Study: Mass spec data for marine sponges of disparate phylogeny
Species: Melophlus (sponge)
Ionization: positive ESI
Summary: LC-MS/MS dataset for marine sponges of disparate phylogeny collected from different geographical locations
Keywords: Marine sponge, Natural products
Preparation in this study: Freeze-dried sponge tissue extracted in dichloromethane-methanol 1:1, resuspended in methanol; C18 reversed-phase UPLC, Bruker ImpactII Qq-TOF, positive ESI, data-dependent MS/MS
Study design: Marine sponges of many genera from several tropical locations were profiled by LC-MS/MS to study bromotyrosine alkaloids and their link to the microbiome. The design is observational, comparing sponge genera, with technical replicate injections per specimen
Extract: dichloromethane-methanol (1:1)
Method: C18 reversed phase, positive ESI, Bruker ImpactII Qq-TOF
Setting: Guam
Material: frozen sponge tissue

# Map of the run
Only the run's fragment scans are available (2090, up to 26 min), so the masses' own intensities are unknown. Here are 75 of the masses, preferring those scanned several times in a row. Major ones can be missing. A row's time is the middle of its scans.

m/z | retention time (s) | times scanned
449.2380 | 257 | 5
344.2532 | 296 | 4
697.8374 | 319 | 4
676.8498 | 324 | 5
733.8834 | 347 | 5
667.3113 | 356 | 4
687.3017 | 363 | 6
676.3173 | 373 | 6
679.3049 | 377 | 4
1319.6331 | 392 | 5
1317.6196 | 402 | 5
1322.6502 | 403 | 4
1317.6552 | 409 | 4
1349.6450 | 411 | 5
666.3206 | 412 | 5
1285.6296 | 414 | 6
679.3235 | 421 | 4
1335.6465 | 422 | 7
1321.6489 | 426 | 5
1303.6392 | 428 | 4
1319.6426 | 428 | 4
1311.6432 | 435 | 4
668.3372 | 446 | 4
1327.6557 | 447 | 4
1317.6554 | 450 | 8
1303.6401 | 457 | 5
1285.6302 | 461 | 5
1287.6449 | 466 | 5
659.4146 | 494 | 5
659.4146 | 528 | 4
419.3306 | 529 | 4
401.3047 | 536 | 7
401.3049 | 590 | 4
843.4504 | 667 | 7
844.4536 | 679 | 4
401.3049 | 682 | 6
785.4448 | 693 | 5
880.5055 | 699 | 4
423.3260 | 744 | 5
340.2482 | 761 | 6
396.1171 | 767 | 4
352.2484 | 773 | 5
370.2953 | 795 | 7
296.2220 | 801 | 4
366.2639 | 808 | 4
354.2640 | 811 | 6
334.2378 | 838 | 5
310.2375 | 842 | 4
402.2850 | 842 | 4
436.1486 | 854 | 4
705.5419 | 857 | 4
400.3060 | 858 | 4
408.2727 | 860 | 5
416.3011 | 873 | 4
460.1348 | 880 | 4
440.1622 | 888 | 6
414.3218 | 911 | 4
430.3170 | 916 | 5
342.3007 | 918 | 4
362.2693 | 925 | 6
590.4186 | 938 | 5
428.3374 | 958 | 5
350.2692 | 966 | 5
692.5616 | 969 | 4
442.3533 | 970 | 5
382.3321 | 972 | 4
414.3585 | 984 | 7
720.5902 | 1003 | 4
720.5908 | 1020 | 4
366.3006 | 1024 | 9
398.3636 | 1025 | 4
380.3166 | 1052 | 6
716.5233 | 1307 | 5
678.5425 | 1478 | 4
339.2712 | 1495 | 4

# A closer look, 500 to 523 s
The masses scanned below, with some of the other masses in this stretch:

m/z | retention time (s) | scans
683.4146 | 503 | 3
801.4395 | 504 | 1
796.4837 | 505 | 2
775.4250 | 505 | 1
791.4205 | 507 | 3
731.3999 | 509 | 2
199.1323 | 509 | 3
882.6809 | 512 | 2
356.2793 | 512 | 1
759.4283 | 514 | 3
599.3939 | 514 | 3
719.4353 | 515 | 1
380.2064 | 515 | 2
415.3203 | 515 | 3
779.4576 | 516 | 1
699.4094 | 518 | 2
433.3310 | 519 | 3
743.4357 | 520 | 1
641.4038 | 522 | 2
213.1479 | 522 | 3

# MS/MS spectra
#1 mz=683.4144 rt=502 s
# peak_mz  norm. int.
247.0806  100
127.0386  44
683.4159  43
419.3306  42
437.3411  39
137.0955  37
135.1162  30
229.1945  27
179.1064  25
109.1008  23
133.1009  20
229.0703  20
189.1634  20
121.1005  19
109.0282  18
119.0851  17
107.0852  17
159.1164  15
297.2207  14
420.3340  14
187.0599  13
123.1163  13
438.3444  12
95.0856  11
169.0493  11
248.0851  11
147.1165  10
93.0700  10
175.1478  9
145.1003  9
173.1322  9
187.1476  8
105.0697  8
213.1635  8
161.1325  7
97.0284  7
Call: Ion formula probably C40H59O9+. Estimated probability 0.87.
Peak formulas, by exact mass: 93.0700 = C7H9+; 95.0856 = C7H11+; 97.0284 = C5H5O2+; 105.0697 = C8H9+; 107.0852 = C8H11+; 109.0282 = C6H5O2+; 109.1008 = C8H13+; 119.0851 = C9H11+; 121.1005 = C9H13+; 123.1163 = C9H15+; 127.0386 = C6H7O3+; 133.1009 = C10H13+; 135.1162 = C10H15+; 137.0955 = C9H13O+; 145.1003 = C11H13+; 147.1165 = C11H15+; 159.1164 = C12H15+; 161.1325 = C12H17+; 169.0493 = C8H9O4+; 173.1322 = C13H17+; 175.1478 = C13H19+; 179.1064 = C11H15O2+; 187.0599 = C8H11O5+; 187.1476 = C14H19+; 189.1634 = C14H21+; 213.1635 = C16H21+; 229.0703 = C10H13O6+; 229.1945 = C17H25+; 247.0806 = C10H15O7+; 297.2207 = C21H29O+; 419.3306 = C30H43O+; 437.3411 = C30H45O2+; 683.4159 = C40H59O9+ (precursor)

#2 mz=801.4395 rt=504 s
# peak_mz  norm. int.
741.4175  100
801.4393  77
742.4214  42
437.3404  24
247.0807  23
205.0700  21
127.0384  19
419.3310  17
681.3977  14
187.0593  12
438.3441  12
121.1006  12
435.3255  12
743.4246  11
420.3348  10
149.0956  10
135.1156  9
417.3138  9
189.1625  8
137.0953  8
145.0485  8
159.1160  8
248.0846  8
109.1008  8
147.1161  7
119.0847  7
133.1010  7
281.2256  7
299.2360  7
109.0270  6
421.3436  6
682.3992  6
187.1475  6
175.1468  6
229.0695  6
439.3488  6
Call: C42H66NaO13+; most likely C42H66O13 as [M+Na]+. No structure assigned. A better scan would help confirm this. Estimated probability 0.90.
Peak formulas, by exact mass: 109.1008 = C8H13+; 119.0847 = C9H11+; 121.1006 = C9H13+; 127.0384 = C6H7O3+; 133.1010 = C10H13+; 137.0953 = C9H13O+; 147.1161 = C11H15+; 149.0956 = C10H13O+; 159.1160 = C12H15+; 187.0593 = C8H11O5+; 187.1475 = C14H19+; 205.0700 = C8H13O6+; 741.4175 = C40H62NaO11+ loss of C2H4O2; 801.4393 = C42H66NaO13+ (precursor)

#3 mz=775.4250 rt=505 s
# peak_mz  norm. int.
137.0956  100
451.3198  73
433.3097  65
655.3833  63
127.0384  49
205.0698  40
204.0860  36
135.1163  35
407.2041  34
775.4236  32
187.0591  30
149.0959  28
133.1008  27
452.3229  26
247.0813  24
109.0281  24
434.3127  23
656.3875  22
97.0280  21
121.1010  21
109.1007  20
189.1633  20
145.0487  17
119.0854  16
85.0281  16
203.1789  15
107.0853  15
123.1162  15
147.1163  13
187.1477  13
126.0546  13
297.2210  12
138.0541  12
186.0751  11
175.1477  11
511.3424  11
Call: C42H63O13+; most likely C42H62O13 as [M+H]+. No structure assigned. Estimated probability 0.83.
Peak formulas, by exact mass: 85.0281 = C4H5O2+; 97.0280 = C5H5O2+; 107.0853 = C8H11+; 109.0281 = C6H5O2+; 109.1007 = C8H13+; 119.0854 = C9H11+; 121.1010 = C9H13+; 123.1162 = C9H15+; 127.0384 = C6H7O3+; 133.1008 = C10H13+; 135.1163 = C10H15+; 137.0956 = C9H13O+; 145.0487 = C6H9O4+; 147.1163 = C11H15+; 149.0959 = C10H13O+; 175.1477 = C13H19+; 187.0591 = C8H11O5+; 187.1477 = C14H19+; 189.1633 = C14H21+; 203.1789 = C15H23+; 205.0698 = C8H13O6+; 247.0813 = C10H15O7+; 297.2210 = C21H29O+; 407.2041 = C22H31O7+; 433.3097 = C30H41O2+; 451.3198 = C30H43O3+; 655.3833 = C38H55O9+; 775.4236 = C42H63O13+ (precursor)

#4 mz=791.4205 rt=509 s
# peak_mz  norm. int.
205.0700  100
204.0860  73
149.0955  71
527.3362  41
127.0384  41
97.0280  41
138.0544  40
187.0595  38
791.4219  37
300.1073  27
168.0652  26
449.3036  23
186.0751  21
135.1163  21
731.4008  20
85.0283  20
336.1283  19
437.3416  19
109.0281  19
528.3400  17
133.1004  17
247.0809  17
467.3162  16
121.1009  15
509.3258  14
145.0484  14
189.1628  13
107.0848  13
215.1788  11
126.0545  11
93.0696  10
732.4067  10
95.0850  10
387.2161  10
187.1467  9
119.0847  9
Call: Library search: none. No formula scored well. Losses from the precursor: C2H4O2 to 731.4008, C12H20O10 to 467.3162. Fragments with one fitting formula: 85.0283 C4H5O2+.

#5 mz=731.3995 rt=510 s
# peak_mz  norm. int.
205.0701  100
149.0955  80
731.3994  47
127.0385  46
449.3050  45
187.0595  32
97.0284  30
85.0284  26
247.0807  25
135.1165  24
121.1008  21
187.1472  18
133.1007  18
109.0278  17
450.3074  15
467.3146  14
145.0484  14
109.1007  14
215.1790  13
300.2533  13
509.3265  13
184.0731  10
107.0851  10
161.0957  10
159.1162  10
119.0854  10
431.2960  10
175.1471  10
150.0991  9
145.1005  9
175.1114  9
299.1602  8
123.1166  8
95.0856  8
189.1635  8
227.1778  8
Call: C40H59O12+; most likely C40H58O12 as [M+H]+. No structure assigned. Estimated probability 0.83.
Peak formulas, by exact mass: 85.0284 = C4H5O2+; 95.0856 = C7H11+; 97.0284 = C5H5O2+; 107.0851 = C8H11+; 109.0278 = C6H5O2+; 109.1007 = C8H13+; 119.0854 = C9H11+; 121.1008 = C9H13+; 123.1166 = C9H15+; 127.0385 = C6H7O3+; 133.1007 = C10H13+; 135.1165 = C10H15+; 145.0484 = C6H9O4+; 145.1005 = C11H13+; 149.0955 = C10H13O+; 159.1162 = C12H15+; 161.0957 = C11H13O+; 175.1114 = C12H15O+; 175.1471 = C13H19+; 187.0595 = C8H11O5+; 187.1472 = C14H19+; 189.1635 = C14H21+; 205.0701 = C8H13O6+; 215.1790 = C16H23+; 227.1778 = C17H23+; 247.0807 = C10H15O7+; 449.3050 = C30H41O3+; 467.3146 = C30H43O4+; 731.3994 = C40H59O12+ (precursor)

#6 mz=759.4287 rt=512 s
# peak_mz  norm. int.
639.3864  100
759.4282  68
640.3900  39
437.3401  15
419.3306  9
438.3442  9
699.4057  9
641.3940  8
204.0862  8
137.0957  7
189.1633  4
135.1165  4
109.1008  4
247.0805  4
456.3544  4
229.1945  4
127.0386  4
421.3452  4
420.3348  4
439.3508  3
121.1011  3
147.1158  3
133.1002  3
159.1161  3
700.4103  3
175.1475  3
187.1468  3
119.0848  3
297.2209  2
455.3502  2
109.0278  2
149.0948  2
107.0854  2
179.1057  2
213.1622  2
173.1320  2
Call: C40H64NaO12+; most likely C40H64O12 as [M+Na]+. No structure assigned. Estimated probability 0.76.
Peak formulas, by exact mass: 109.1008 = C8H13+; 127.0386 = C6H7O3+; 135.1165 = C10H15+; 137.0957 = C9H13O+; 189.1633 = C14H21+; 699.4057 = C38H60NaO10+ loss of C2H4O2; 759.4282 = C40H64NaO12+ (precursor)

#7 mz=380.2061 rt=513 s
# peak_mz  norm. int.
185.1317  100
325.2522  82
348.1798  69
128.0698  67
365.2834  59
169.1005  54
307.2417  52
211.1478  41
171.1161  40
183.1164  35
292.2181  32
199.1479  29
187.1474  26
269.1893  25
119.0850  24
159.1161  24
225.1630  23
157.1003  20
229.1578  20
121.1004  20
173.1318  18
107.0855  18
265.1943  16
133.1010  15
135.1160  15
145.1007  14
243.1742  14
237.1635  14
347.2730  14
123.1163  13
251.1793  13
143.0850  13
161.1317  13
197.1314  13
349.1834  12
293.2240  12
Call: C20H30NO6+; most likely C20H29NO6 as [M+H]+. No structure assigned. Estimated probability 0.84.
Peak formulas, by exact mass: 107.0855 = C8H11+; 119.0850 = C9H11+; 121.1004 = C9H13+; 123.1163 = C9H15+; 128.0698 = C6H10NO2+; 133.1010 = C10H13+; 135.1160 = C10H15+; 143.0850 = C11H11+; 145.1007 = C11H13+; 157.1003 = C12H13+; 159.1161 = C12H15+; 161.1317 = C12H17+; 169.1005 = C13H13+; 171.1161 = C13H15+; 173.1318 = C13H17+; 183.1164 = C14H15+; 185.1317 = C14H17+; 187.1474 = C14H19+; 197.1314 = C15H17+; 199.1479 = C15H19+; 211.1478 = C16H19+; 225.1630 = C17H21+; 229.1578 = C16H21O+; 237.1635 = C18H21+; 243.1742 = C17H23O+; 251.1793 = C19H23+; 269.1893 = C19H25O+; 348.1798 = C19H26NO5+ loss of CH4O

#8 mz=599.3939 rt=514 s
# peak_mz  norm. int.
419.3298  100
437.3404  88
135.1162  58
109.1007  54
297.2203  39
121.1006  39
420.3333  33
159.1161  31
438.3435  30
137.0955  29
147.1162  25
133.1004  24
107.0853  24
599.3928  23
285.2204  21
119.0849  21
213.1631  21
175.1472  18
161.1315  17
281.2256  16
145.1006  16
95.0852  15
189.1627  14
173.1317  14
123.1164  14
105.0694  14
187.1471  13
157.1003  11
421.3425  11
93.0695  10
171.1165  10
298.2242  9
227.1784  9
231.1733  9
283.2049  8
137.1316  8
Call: The ion is C36H55O7+. Estimated probability 0.98.
Peak formulas, by exact mass: 93.0695 = C7H9+; 95.0852 = C7H11+; 105.0694 = C8H9+; 107.0853 = C8H11+; 109.1007 = C8H13+; 119.0849 = C9H11+; 121.1006 = C9H13+; 123.1164 = C9H15+; 133.1004 = C10H13+; 135.1162 = C10H15+; 137.0955 = C9H13O+; 137.1316 = C10H17+; 145.1006 = C11H13+; 147.1162 = C11H15+; 157.1003 = C12H13+; 159.1161 = C12H15+; 161.1315 = C12H17+; 171.1165 = C13H15+; 173.1317 = C13H17+; 175.1472 = C13H19+; 187.1471 = C14H19+; 189.1627 = C14H21+; 213.1631 = C16H21+; 227.1784 = C17H23+; 231.1733 = C16H23O+; 281.2256 = C21H29+; 283.2049 = C20H27O+; 285.2204 = C20H29O+; 297.2203 = C21H29O+; 419.3298 = C30H43O+; 421.3425 = C30H45O+; 437.3404 = C30H45O2+; 599.3928 = C36H55O7+ (precursor)

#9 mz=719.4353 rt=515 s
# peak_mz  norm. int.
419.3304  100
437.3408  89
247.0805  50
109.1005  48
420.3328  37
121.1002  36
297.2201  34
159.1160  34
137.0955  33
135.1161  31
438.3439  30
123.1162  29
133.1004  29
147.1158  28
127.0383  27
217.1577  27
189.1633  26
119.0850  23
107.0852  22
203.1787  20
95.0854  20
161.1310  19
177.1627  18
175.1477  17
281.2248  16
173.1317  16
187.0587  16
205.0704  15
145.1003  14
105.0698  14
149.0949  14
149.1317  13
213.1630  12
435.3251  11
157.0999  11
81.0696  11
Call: C40H63O11+; most likely C40H62O11 as [M+H]+. No structure assigned. Estimated probability 0.83.
Peak formulas, by exact mass: 81.0696 = C6H9+; 95.0854 = C7H11+; 105.0698 = C8H9+; 107.0852 = C8H11+; 109.1005 = C8H13+; 119.0850 = C9H11+; 121.1002 = C9H13+; 123.1162 = C9H15+; 127.0383 = C6H7O3+; 133.1004 = C10H13+; 135.1161 = C10H15+; 137.0955 = C9H13O+; 145.1003 = C11H13+; 147.1158 = C11H15+; 149.0949 = C10H13O+; 149.1317 = C11H17+; 157.0999 = C12H13+; 159.1160 = C12H15+; 161.1310 = C12H17+; 173.1317 = C13H17+; 175.1477 = C13H19+; 177.1627 = C13H21+; 187.0587 = C8H11O5+; 189.1633 = C14H21+; 203.1787 = C15H23+; 205.0704 = C8H13O6+; 213.1630 = C16H21+; 217.1577 = C15H21O+; 247.0805 = C10H15O7+; 281.2248 = C21H29+; 297.2201 = C21H29O+; 419.3304 = C30H43O+; 435.3251 = C30H43O2+; 437.3408 = C30H45O2+

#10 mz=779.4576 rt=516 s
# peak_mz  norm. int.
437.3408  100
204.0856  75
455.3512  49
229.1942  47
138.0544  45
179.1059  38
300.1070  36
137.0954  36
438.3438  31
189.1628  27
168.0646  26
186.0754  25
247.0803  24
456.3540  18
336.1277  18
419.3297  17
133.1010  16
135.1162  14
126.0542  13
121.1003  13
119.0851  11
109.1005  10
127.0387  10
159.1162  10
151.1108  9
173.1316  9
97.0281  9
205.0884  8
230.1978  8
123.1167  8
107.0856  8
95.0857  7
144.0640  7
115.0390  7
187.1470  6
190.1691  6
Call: Ion formula probably C42H67O13+. Estimated probability 0.65.
Peak formulas, by exact mass: 95.0857 = C7H11+; 97.0281 = C5H5O2+; 107.0856 = C8H11+; 109.1005 = C8H13+; 115.0390 = C5H7O3+; 119.0851 = C9H11+; 121.1003 = C9H13+; 123.1167 = C9H15+; 127.0387 = C6H7O3+; 133.1010 = C10H13+; 135.1162 = C10H15+; 137.0954 = C9H13O+; 151.1108 = C10H15O+; 159.1162 = C12H15+; 173.1316 = C13H17+; 179.1059 = C11H15O2+; 187.1470 = C14H19+; 189.1628 = C14H21+; 229.1942 = C17H25+; 247.0803 = C10H15O7+; 419.3297 = C30H43O+; 437.3408 = C30H45O2+; 455.3512 = C30H47O3+

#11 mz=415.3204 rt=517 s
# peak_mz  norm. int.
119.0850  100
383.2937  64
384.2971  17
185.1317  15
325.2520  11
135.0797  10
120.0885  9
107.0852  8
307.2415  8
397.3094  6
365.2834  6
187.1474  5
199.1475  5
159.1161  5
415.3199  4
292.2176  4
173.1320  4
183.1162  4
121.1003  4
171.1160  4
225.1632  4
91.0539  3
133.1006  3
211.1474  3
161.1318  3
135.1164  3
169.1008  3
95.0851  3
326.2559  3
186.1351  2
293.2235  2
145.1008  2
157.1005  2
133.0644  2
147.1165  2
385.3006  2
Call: The ion is C27H43O3+. Estimated probability 1.00.
Peak formulas, by exact mass: 107.0852 = C8H11+; 119.0850 = C9H11+; 135.0797 = C9H11O+; 159.1161 = C12H15+; 173.1320 = C13H17+; 183.1162 = C14H15+; 185.1317 = C14H17+; 187.1474 = C14H19+; 199.1475 = C15H19+; 325.2520 = C23H33O+ loss of C4H10O2; 365.2834 = C26H37O+; 383.2937 = C26H39O2+ loss of CH4O; 397.3094 = C27H41O2+ loss of H2O; 415.3199 = C27H43O3+ (precursor)

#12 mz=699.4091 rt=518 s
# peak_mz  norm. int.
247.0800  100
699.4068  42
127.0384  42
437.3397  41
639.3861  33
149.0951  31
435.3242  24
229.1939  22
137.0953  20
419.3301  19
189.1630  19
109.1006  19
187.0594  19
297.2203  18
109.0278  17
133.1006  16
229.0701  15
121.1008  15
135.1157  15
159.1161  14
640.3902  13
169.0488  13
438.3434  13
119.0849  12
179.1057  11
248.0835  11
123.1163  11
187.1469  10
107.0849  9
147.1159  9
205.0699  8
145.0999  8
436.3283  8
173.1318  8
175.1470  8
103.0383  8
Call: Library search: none. Formula candidates: C40H59O10+, score 0.15. Losses from the precursor: C2H4O2 to 639.3861. Fragments with one fitting formula: 103.0383 C4H7O3+.

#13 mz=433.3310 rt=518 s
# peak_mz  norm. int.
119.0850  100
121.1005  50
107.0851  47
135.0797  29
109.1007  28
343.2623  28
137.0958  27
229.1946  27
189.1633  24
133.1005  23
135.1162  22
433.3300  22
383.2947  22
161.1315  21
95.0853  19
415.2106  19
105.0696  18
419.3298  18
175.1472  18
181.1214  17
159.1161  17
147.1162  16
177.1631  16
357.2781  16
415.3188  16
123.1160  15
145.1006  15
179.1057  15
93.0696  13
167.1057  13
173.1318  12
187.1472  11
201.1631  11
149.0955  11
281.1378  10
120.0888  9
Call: Ion formula probably C27H45O4+. Estimated probability 0.86.
Peak formulas, by exact mass: 93.0696 = C7H9+; 95.0853 = C7H11+; 105.0696 = C8H9+; 107.0851 = C8H11+; 109.1007 = C8H13+; 119.0850 = C9H11+; 121.1005 = C9H13+; 123.1160 = C9H15+; 133.1005 = C10H13+; 135.0797 = C9H11O+; 135.1162 = C10H15+; 137.0958 = C9H13O+; 145.1006 = C11H13+; 147.1162 = C11H15+; 149.0955 = C10H13O+; 159.1161 = C12H15+; 161.1315 = C12H17+; 167.1057 = C10H15O2+; 173.1318 = C13H17+; 175.1472 = C13H19+; 177.1631 = C13H21+; 179.1057 = C11H15O2+; 181.1214 = C11H17O2+; 187.1472 = C14H19+; 189.1633 = C14H21+; 201.1631 = C15H21+; 229.1946 = C17H25+; 343.2623 = C23H35O2+ loss of C4H10O2; 357.2781 = C24H37O2+ loss of C3H8O2; 383.2947 = C26H39O2+; 415.3188 = C27H43O3+ loss of H2O; 433.3300 = C27H45O4+ (precursor)

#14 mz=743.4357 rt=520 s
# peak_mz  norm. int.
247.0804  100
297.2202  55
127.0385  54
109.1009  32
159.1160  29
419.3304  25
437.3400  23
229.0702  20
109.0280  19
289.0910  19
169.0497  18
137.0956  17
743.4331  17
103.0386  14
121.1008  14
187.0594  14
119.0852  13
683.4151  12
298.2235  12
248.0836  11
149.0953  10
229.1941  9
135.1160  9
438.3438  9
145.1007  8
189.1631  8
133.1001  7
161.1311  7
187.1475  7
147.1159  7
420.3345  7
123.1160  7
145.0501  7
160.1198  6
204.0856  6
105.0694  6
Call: The ion is C42H63O11+. Estimated probability 0.93.
Peak formulas, by exact mass: 103.0386 = C4H7O3+; 105.0694 = C8H9+; 109.0280 = C6H5O2+; 109.1009 = C8H13+; 119.0852 = C9H11+; 121.1008 = C9H13+; 123.1160 = C9H15+; 127.0385 = C6H7O3+; 133.1001 = C10H13+; 135.1160 = C10H15+; 137.0956 = C9H13O+; 145.0501 = C6H9O4+; 145.1007 = C11H13+; 147.1159 = C11H15+; 149.0953 = C10H13O+; 159.1160 = C12H15+; 161.1311 = C12H17+; 169.0497 = C8H9O4+; 187.0594 = C8H11O5+; 187.1475 = C14H19+; 189.1631 = C14H21+; 229.0702 = C10H13O6+; 229.1941 = C17H25+; 247.0804 = C10H15O7+; 289.0910 = C12H17O8+; 297.2202 = C21H29O+; 419.3304 = C30H43O+; 437.3400 = C30H45O2+; 683.4151 = C40H59O9+ loss of C2H4O2; 743.4331 = C42H63O11+ (precursor)

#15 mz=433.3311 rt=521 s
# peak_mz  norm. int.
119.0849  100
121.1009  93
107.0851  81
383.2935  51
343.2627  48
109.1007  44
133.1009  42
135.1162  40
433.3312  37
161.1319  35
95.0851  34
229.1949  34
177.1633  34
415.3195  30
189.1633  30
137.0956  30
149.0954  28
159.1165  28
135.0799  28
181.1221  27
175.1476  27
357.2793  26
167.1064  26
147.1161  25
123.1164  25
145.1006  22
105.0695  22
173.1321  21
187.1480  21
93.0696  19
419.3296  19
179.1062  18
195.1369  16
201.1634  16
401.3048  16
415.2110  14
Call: The ion is C27H45O4+. Estimated probability 1.00.
Peak formulas, by exact mass: 93.0696 = C7H9+; 95.0851 = C7H11+; 105.0695 = C8H9+; 107.0851 = C8H11+; 109.1007 = C8H13+; 119.0849 = C9H11+; 121.1009 = C9H13+; 123.1164 = C9H15+; 133.1009 = C10H13+; 135.0799 = C9H11O+; 135.1162 = C10H15+; 137.0956 = C9H13O+; 145.1006 = C11H13+; 147.1161 = C11H15+; 149.0954 = C10H13O+; 159.1165 = C12H15+; 161.1319 = C12H17+; 167.1064 = C10H15O2+; 173.1321 = C13H17+; 175.1476 = C13H19+; 177.1633 = C13H21+; 179.1062 = C11H15O2+; 181.1221 = C11H17O2+; 187.1480 = C14H19+; 189.1633 = C14H21+; 195.1369 = C12H19O2+; 201.1634 = C15H21+; 229.1949 = C17H25+; 343.2627 = C23H35O2+ loss of C4H10O2; 357.2793 = C24H37O2+ loss of C3H8O2; 383.2935 = C26H39O2+; 401.3048 = C26H41O3+ loss of CH4O; 415.3195 = C27H43O3+ loss of H2O; 433.3312 = C27H45O4+ (precursor)

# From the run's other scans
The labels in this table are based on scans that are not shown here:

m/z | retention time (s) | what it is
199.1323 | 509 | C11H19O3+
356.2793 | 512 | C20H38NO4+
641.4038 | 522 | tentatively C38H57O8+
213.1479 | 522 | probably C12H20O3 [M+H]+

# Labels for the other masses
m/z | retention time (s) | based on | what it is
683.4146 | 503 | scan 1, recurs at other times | tentatively C40H59O9+ (perhaps background, or a peak's tail)
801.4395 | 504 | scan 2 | probably C42H66O13 [M+Na]+
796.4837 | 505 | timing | probably [M+NH4]+ of the molecule that gives 801.4395 (C42H66O13)
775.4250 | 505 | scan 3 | probably C42H62O13 [M+H]+
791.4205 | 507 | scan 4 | not assigned
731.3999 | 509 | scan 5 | probably C40H58O12 [M+H]+
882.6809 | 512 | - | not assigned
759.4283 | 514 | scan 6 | probably C40H64O12 [M+Na]+
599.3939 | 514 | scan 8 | C36H55O7+
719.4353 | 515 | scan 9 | probably C40H62O11 [M+H]+
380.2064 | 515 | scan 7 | probably C20H29NO6 [M+H]+
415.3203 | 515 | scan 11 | C27H43O3+
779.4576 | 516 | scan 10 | tentatively C42H67O13+
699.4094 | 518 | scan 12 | not assigned
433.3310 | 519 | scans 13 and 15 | tentatively C27H45O4+
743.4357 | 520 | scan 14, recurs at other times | C42H63O11+ (perhaps background, or a peak's tail)

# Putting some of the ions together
- At 504 s, 2 masses probably come from one molecule, C42H66O13: 801.4395 [M+Na]+ and 796.4837 [M+NH4]+.